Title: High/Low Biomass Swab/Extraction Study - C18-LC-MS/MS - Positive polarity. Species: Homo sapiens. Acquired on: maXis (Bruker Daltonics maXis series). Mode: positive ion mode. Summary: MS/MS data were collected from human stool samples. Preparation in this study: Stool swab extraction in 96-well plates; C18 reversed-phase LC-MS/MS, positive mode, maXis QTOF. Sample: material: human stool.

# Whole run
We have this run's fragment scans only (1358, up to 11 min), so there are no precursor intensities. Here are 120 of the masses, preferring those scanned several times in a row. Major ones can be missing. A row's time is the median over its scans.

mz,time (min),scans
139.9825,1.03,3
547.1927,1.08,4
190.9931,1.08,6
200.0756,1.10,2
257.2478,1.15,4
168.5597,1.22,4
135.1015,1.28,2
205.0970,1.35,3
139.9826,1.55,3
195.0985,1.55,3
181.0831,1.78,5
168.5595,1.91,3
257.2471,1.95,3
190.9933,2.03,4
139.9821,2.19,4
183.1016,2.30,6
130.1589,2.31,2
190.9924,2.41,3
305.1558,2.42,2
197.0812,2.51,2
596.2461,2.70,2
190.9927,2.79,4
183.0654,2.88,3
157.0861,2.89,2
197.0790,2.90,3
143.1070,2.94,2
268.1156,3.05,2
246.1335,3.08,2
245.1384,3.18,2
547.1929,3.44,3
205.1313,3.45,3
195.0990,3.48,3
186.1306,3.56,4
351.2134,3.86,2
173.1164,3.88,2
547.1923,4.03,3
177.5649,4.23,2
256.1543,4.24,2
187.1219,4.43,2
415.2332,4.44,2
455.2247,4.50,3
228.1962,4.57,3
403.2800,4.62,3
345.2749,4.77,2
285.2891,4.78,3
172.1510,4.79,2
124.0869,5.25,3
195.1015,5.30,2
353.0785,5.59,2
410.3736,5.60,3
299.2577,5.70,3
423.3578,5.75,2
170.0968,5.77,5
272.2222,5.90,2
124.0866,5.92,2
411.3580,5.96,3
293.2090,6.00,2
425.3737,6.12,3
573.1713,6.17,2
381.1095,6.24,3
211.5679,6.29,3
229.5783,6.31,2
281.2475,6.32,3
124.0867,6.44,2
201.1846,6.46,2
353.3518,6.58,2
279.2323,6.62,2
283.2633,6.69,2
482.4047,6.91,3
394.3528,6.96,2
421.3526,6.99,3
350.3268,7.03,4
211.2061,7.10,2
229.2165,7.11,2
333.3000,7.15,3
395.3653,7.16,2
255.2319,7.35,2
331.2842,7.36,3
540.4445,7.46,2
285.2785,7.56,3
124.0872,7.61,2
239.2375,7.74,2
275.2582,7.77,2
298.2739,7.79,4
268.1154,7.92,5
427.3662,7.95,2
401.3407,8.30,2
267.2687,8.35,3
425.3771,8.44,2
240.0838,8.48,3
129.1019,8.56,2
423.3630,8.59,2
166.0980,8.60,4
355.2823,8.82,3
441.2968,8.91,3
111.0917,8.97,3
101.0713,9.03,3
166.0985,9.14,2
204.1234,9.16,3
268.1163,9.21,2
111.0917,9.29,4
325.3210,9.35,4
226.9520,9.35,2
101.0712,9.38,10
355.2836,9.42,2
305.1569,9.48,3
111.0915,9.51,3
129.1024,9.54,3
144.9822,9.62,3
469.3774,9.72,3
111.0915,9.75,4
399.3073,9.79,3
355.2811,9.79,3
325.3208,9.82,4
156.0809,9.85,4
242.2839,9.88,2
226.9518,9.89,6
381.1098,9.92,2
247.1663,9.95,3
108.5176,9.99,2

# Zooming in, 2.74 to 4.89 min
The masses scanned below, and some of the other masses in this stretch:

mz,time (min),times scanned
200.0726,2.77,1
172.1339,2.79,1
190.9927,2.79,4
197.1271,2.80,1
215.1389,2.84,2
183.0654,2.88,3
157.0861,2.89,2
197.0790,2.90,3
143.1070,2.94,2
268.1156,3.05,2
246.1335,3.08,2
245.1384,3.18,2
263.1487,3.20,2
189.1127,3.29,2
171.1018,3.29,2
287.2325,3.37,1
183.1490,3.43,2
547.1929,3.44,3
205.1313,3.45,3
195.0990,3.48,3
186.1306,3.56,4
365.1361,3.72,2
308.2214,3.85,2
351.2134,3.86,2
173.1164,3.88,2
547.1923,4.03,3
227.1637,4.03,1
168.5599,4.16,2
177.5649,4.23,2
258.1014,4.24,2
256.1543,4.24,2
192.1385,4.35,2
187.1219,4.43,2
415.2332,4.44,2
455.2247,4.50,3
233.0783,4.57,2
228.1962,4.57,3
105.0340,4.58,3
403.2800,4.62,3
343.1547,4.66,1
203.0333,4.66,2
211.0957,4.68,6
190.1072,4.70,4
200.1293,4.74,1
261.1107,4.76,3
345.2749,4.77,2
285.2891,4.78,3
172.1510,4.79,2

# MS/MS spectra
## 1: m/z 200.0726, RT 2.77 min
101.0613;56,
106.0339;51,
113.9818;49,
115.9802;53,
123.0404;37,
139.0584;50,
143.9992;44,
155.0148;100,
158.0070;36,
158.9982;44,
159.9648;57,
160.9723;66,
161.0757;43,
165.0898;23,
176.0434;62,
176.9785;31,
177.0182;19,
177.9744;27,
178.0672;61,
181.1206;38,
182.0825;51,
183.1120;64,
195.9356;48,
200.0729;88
Precursor loses C2H7N to 155.0148.

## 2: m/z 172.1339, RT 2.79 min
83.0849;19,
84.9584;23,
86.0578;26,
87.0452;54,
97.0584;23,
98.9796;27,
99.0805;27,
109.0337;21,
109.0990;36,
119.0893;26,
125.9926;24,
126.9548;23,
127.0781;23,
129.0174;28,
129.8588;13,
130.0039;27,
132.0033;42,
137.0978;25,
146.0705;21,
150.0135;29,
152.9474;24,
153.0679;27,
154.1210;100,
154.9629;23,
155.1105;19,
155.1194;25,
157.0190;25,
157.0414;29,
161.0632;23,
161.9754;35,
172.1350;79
Composition C9H18NO2+; not identified further. May be an in-source fragment. Much of the strong signal is not assigned to this ion.

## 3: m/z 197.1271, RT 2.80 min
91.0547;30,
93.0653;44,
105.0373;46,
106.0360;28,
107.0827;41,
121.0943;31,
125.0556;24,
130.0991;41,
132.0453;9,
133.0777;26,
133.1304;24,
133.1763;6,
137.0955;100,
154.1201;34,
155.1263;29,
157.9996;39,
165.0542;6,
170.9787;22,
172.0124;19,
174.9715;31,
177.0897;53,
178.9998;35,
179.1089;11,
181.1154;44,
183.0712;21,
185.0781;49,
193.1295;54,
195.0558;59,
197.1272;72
Tentative composition C10H17N2O2+. A better scan would help confirm this. Much of the strong signal is not assigned to this ion.

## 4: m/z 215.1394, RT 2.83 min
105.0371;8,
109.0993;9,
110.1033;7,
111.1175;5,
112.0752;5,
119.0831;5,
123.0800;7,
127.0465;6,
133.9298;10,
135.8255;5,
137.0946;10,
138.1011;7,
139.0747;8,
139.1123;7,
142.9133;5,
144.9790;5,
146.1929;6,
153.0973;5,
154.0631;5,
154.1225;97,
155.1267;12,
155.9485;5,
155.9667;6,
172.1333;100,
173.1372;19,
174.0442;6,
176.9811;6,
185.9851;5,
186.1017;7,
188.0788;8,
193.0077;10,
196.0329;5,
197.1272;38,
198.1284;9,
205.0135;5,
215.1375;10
C10H19N2O3+; most likely C10H18N2O3 as [M+H]+. No structure assigned.
Peak assignments:
- m/z 215.1375 C10H19N2O3+ precursor
- m/z 197.1272 C10H17N2O2+
- m/z 172.1333 C9H18NO2+
- m/z 154.1225 C9H16NO+
- m/z 139.1123 C9H15O+
- m/z 139.0747 C8H11O2+
- m/z 123.0800 C8H11O+
- m/z 119.0831 C4H11N2O2+
- m/z 112.0752 C6H10NO+
- m/z 111.1175 C8H15+
Structure candidates for C10H18N2O3 [M+H]+, most likely first:
- Dethiobiotin, CC1NC(=O)NC1CCCCCC(=O)O, p=0.37
- 2-[1-[(carbamoylamino)methyl]cyclohexyl]acetic acid, NC(=O)NCC1(CC(=O)O)CCCCC1, p=0.16
- none of these, p=0.47

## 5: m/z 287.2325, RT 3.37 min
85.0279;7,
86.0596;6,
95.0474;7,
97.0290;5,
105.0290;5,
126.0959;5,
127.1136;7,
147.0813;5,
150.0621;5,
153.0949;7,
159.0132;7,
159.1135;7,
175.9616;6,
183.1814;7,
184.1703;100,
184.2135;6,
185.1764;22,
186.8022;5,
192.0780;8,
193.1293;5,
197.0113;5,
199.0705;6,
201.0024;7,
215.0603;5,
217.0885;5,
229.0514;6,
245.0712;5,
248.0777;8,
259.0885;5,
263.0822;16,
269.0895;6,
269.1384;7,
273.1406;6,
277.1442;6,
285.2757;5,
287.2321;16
Composition C15H31N2O3+; not identified further. A better scan would help confirm this.
Peak assignments:
- m/z 287.2321 C15H31N2O3+ precursor
- m/z 184.1703 C11H22NO+
- m/z 159.1135 C7H15N2O2+
- m/z 147.0813 C10H11O+
- m/z 105.0290 C2H5N2O3+
- m/z 97.0290 C5H5O2+
- m/z 86.0596 C4H8NO+
- m/z 85.0279 C4H5O2+
Structure candidates for C15H30N2O3 [M+H]+, most likely first:
- carboxymethyl-dimethyl-[3-(octanoylamino)propyl]azanium, CCCCCCCC(=O)NCCC[N+](C)(C)CC(=O)[O-], p=0.32
- none of these, p=0.68

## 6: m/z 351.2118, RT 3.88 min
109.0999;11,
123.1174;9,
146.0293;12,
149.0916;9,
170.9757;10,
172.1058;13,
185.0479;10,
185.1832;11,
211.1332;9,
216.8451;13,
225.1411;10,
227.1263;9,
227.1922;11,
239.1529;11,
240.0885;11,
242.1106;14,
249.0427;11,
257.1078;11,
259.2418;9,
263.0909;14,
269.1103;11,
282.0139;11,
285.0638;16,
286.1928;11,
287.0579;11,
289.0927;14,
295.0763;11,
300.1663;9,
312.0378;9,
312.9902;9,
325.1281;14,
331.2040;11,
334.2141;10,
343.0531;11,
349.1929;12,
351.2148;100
Tentative composition C18H32NaO5+. Another ion of the same compound would help confirm this. Much of the strong signal is not assigned to this ion.

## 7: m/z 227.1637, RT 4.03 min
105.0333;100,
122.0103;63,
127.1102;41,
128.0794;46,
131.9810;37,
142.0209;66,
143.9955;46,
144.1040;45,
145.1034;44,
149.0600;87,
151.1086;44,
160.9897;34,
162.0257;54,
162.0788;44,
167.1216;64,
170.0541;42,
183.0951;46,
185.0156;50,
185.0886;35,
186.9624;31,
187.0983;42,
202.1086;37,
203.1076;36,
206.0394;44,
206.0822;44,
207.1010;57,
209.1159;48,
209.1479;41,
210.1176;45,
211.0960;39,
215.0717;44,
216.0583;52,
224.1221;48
Tentative composition C13H23O3+. A better scan would help confirm this. Much of the strong signal is not assigned to this ion.

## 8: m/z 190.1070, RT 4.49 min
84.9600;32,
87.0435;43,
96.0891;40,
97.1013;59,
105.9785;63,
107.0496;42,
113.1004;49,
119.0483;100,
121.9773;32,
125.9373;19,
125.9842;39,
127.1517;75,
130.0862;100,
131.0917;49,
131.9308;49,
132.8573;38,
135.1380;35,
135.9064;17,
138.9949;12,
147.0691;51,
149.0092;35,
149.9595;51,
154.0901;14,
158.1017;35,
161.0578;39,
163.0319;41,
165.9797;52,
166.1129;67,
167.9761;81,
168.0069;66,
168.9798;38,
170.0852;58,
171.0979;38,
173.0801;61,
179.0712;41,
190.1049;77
Precursor loses NH3 to 173.0801, C2H4O2 to 130.0862. Low-mass fragments fit 87.0435 C4H7O2+.

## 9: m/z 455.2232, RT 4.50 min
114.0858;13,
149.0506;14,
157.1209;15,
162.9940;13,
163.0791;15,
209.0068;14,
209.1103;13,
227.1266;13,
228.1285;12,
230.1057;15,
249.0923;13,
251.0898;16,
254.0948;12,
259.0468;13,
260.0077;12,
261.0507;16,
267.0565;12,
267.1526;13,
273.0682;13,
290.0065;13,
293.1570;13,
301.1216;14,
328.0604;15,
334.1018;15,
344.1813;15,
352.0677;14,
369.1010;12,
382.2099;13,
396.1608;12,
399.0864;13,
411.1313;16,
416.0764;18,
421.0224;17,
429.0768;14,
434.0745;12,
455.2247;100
Tentative composition C21H36NaO9+. Another ion of the same compound would help confirm this. Much of the strong signal is not assigned to this ion.

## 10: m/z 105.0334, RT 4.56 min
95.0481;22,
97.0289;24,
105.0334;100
Tentative composition C7H5O+. May be an in-source fragment.

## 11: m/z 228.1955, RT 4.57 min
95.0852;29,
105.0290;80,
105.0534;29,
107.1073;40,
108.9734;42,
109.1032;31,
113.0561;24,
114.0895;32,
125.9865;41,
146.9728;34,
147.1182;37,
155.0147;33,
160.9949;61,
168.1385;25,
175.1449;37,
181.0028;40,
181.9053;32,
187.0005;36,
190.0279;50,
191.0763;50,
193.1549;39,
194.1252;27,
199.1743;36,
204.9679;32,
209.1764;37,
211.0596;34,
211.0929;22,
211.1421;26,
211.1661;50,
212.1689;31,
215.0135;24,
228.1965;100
Tentative composition C13H26NO2+. Much of the strong signal is not assigned to this ion.

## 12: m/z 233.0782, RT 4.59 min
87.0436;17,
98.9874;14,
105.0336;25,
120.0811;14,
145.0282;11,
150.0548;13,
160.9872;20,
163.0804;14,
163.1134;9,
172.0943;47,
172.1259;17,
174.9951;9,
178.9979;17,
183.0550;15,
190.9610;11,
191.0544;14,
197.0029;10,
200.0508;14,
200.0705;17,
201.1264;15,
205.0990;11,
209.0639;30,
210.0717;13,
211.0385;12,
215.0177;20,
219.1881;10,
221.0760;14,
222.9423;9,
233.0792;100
Low-mass fragments fit 87.0436 C4H7O2+.

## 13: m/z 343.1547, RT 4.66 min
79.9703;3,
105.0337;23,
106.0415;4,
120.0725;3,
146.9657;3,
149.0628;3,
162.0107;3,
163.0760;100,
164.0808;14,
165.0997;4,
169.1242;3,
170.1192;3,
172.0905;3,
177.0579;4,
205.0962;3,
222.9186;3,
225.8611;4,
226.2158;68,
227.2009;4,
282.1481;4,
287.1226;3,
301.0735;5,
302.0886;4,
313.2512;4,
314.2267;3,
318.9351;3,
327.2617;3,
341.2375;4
Tentatively Di(propylene glycol) dibenzoate, CC(COCC(C)OC(=O)c1ccccc1)OC(=O)c1ccccc1 (C20H22O5, [M+H]+).
Peak assignments:
- m/z 163.0760 C10H11O2+
- m/z 105.0337 C7H5O+
Structure candidates for C20H22O5 [M+H]+, most likely first:
- Di(propylene glycol) dibenzoate, CC(COCC(C)OC(=O)c1ccccc1)OC(=O)c1ccccc1, p=0.54
- 2-(2-benzoyloxypropoxy)propyl benzoate, CC(COC(=O)c1ccccc1)OCC(C)OC(=O)c1ccccc1, p=0.08
- 3-(3-benzoyloxypropoxy)propyl benzoate, O=C(OCCCOCCCOC(=O)c1ccccc1)c1ccccc1, p=0.06
- none of these, p=0.32

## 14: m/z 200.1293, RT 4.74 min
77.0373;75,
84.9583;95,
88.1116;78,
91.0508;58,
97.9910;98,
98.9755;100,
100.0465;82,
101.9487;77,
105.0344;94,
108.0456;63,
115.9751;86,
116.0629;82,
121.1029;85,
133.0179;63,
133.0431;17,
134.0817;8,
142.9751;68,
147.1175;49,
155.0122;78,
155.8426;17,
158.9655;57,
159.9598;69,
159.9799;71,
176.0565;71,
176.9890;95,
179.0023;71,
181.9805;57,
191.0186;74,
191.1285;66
Low-mass fragments fit 147.1175 C11H15+, 88.1116 C5H14N+.

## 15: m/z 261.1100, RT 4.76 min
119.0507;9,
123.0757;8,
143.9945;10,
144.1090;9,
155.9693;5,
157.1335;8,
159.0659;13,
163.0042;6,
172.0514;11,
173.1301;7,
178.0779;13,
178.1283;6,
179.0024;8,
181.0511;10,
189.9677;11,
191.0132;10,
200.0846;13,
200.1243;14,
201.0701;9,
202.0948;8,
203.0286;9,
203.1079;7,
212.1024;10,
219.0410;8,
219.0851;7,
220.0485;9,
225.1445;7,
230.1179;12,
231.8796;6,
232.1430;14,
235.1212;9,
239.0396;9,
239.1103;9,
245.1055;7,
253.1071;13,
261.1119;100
Tentative composition C13H18NaO4+. Another ion of the same compound would help confirm this.

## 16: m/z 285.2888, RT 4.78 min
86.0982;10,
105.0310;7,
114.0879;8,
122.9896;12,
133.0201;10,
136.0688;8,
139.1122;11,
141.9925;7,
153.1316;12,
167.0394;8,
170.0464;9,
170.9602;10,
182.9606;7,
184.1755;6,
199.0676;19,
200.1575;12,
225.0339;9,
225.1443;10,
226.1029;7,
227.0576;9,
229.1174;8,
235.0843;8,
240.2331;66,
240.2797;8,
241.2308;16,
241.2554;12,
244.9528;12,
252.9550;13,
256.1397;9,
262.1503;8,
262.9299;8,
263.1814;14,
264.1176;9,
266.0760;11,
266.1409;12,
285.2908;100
Composition C17H37N2O+; not identified further. A better scan would help confirm this.

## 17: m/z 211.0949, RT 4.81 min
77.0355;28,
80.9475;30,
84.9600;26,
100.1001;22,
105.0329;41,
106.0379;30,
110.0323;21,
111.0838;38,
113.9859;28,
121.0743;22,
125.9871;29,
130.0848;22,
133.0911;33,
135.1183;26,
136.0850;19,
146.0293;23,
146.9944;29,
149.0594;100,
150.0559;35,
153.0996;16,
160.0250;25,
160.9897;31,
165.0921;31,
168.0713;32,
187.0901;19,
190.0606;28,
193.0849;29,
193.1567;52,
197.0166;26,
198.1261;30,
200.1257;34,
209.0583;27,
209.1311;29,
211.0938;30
Tentative composition C11H15O4+. A better scan would help confirm this. Much of the strong signal is not assigned to this ion.

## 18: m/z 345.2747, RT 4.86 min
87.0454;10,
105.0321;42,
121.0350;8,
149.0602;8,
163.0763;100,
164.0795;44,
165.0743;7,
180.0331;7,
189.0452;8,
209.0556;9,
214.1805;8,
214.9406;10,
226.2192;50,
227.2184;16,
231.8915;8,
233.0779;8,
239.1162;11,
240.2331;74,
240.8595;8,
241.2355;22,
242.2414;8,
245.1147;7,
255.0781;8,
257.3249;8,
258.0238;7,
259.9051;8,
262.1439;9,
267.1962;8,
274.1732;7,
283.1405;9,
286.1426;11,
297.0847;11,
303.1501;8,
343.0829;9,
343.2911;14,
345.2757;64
C18H37N2O4+; most likely C18H36N2O4 as [M+H]+. No structure assigned. A better scan would help confirm this.
Peak assignments:
- m/z 345.2757 C18H37N2O4+ precursor
- m/z 267.1962 C16H27O3+
- m/z 240.2331 C15H30NO+
- m/z 214.1805 C12H24NO2+
- m/z 163.0763 C10H11O2+
- m/z 149.0602 C9H9O2+
- m/z 105.0321 C7H5O+
- m/z 87.0454 C4H7O2+
Structure candidates for C18H36N2O4 [M+H]+, most likely first:
- CCCCCCCCCCCC(=O)NCCN(CCO)CC(=O)O, p=0.49
- none of these, p=0.51

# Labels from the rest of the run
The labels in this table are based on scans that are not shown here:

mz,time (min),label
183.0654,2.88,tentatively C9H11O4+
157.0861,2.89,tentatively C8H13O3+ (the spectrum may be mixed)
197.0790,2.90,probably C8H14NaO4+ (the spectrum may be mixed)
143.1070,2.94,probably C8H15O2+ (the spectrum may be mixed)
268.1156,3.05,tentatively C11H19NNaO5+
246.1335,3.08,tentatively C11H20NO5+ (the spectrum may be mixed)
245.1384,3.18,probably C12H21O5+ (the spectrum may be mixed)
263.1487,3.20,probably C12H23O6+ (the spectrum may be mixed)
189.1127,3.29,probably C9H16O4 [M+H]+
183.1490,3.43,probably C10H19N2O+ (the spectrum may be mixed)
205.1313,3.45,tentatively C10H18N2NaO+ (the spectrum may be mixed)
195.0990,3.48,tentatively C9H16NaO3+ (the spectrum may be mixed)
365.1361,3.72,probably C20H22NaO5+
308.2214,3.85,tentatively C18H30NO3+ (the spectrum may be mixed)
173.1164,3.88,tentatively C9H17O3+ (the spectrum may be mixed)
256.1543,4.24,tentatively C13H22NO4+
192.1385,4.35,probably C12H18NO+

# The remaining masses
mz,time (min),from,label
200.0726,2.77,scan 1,not assigned
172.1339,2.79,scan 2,probably C9H18NO2+ (the spectrum may be mixed)
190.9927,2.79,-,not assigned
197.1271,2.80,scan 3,tentatively C10H17N2O2+ (the spectrum may be mixed)
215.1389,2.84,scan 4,probably C10H18N2O3 [M+H]+
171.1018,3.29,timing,probably [M+H-H2O]+ of the molecule that gives 189.1127 (C9H16O4)
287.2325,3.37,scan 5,probably C15H31N2O3+
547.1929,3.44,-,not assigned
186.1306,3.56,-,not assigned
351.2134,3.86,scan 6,tentatively C18H32NaO5+ (the spectrum may be mixed)
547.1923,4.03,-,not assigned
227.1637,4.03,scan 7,tentatively C13H23O3+ (the spectrum may be mixed)
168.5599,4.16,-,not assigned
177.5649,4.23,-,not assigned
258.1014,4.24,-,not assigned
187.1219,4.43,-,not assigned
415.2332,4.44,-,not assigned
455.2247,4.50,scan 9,tentatively C21H36NaO9+ (the spectrum may be mixed)
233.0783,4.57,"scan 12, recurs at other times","not assigned (perhaps background, or a peak's tail)"
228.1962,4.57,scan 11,tentatively C13H26NO2+ (the spectrum may be mixed)
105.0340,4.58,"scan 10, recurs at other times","tentatively C7H5O+ (perhaps background, or a peak's tail)"
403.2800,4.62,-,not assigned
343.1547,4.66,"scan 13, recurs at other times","tentatively Di(propylene glycol) dibenzoate, C20H22O5 [M+H]+, usually a lab contaminant (perhaps background, or a peak's tail)"
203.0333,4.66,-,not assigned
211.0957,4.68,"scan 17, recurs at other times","tentatively C11H15O4+ (the spectrum may be mixed) (perhaps background, or a peak's tail)"
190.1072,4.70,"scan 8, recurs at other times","not assigned (perhaps background, or a peak's tail)"
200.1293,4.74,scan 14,not assigned
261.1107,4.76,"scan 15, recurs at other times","tentatively C13H18NaO4+ (perhaps background, or a peak's tail)"
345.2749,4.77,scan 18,probably C18H36N2O4 [M+H]+
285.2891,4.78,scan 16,probably C17H37N2O+
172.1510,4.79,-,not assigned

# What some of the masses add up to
- At 3.29 min, 2 masses probably come from one molecule, C9H16O4: 189.1127 [M+H]+ and 171.1018 [M+H-H2O]+.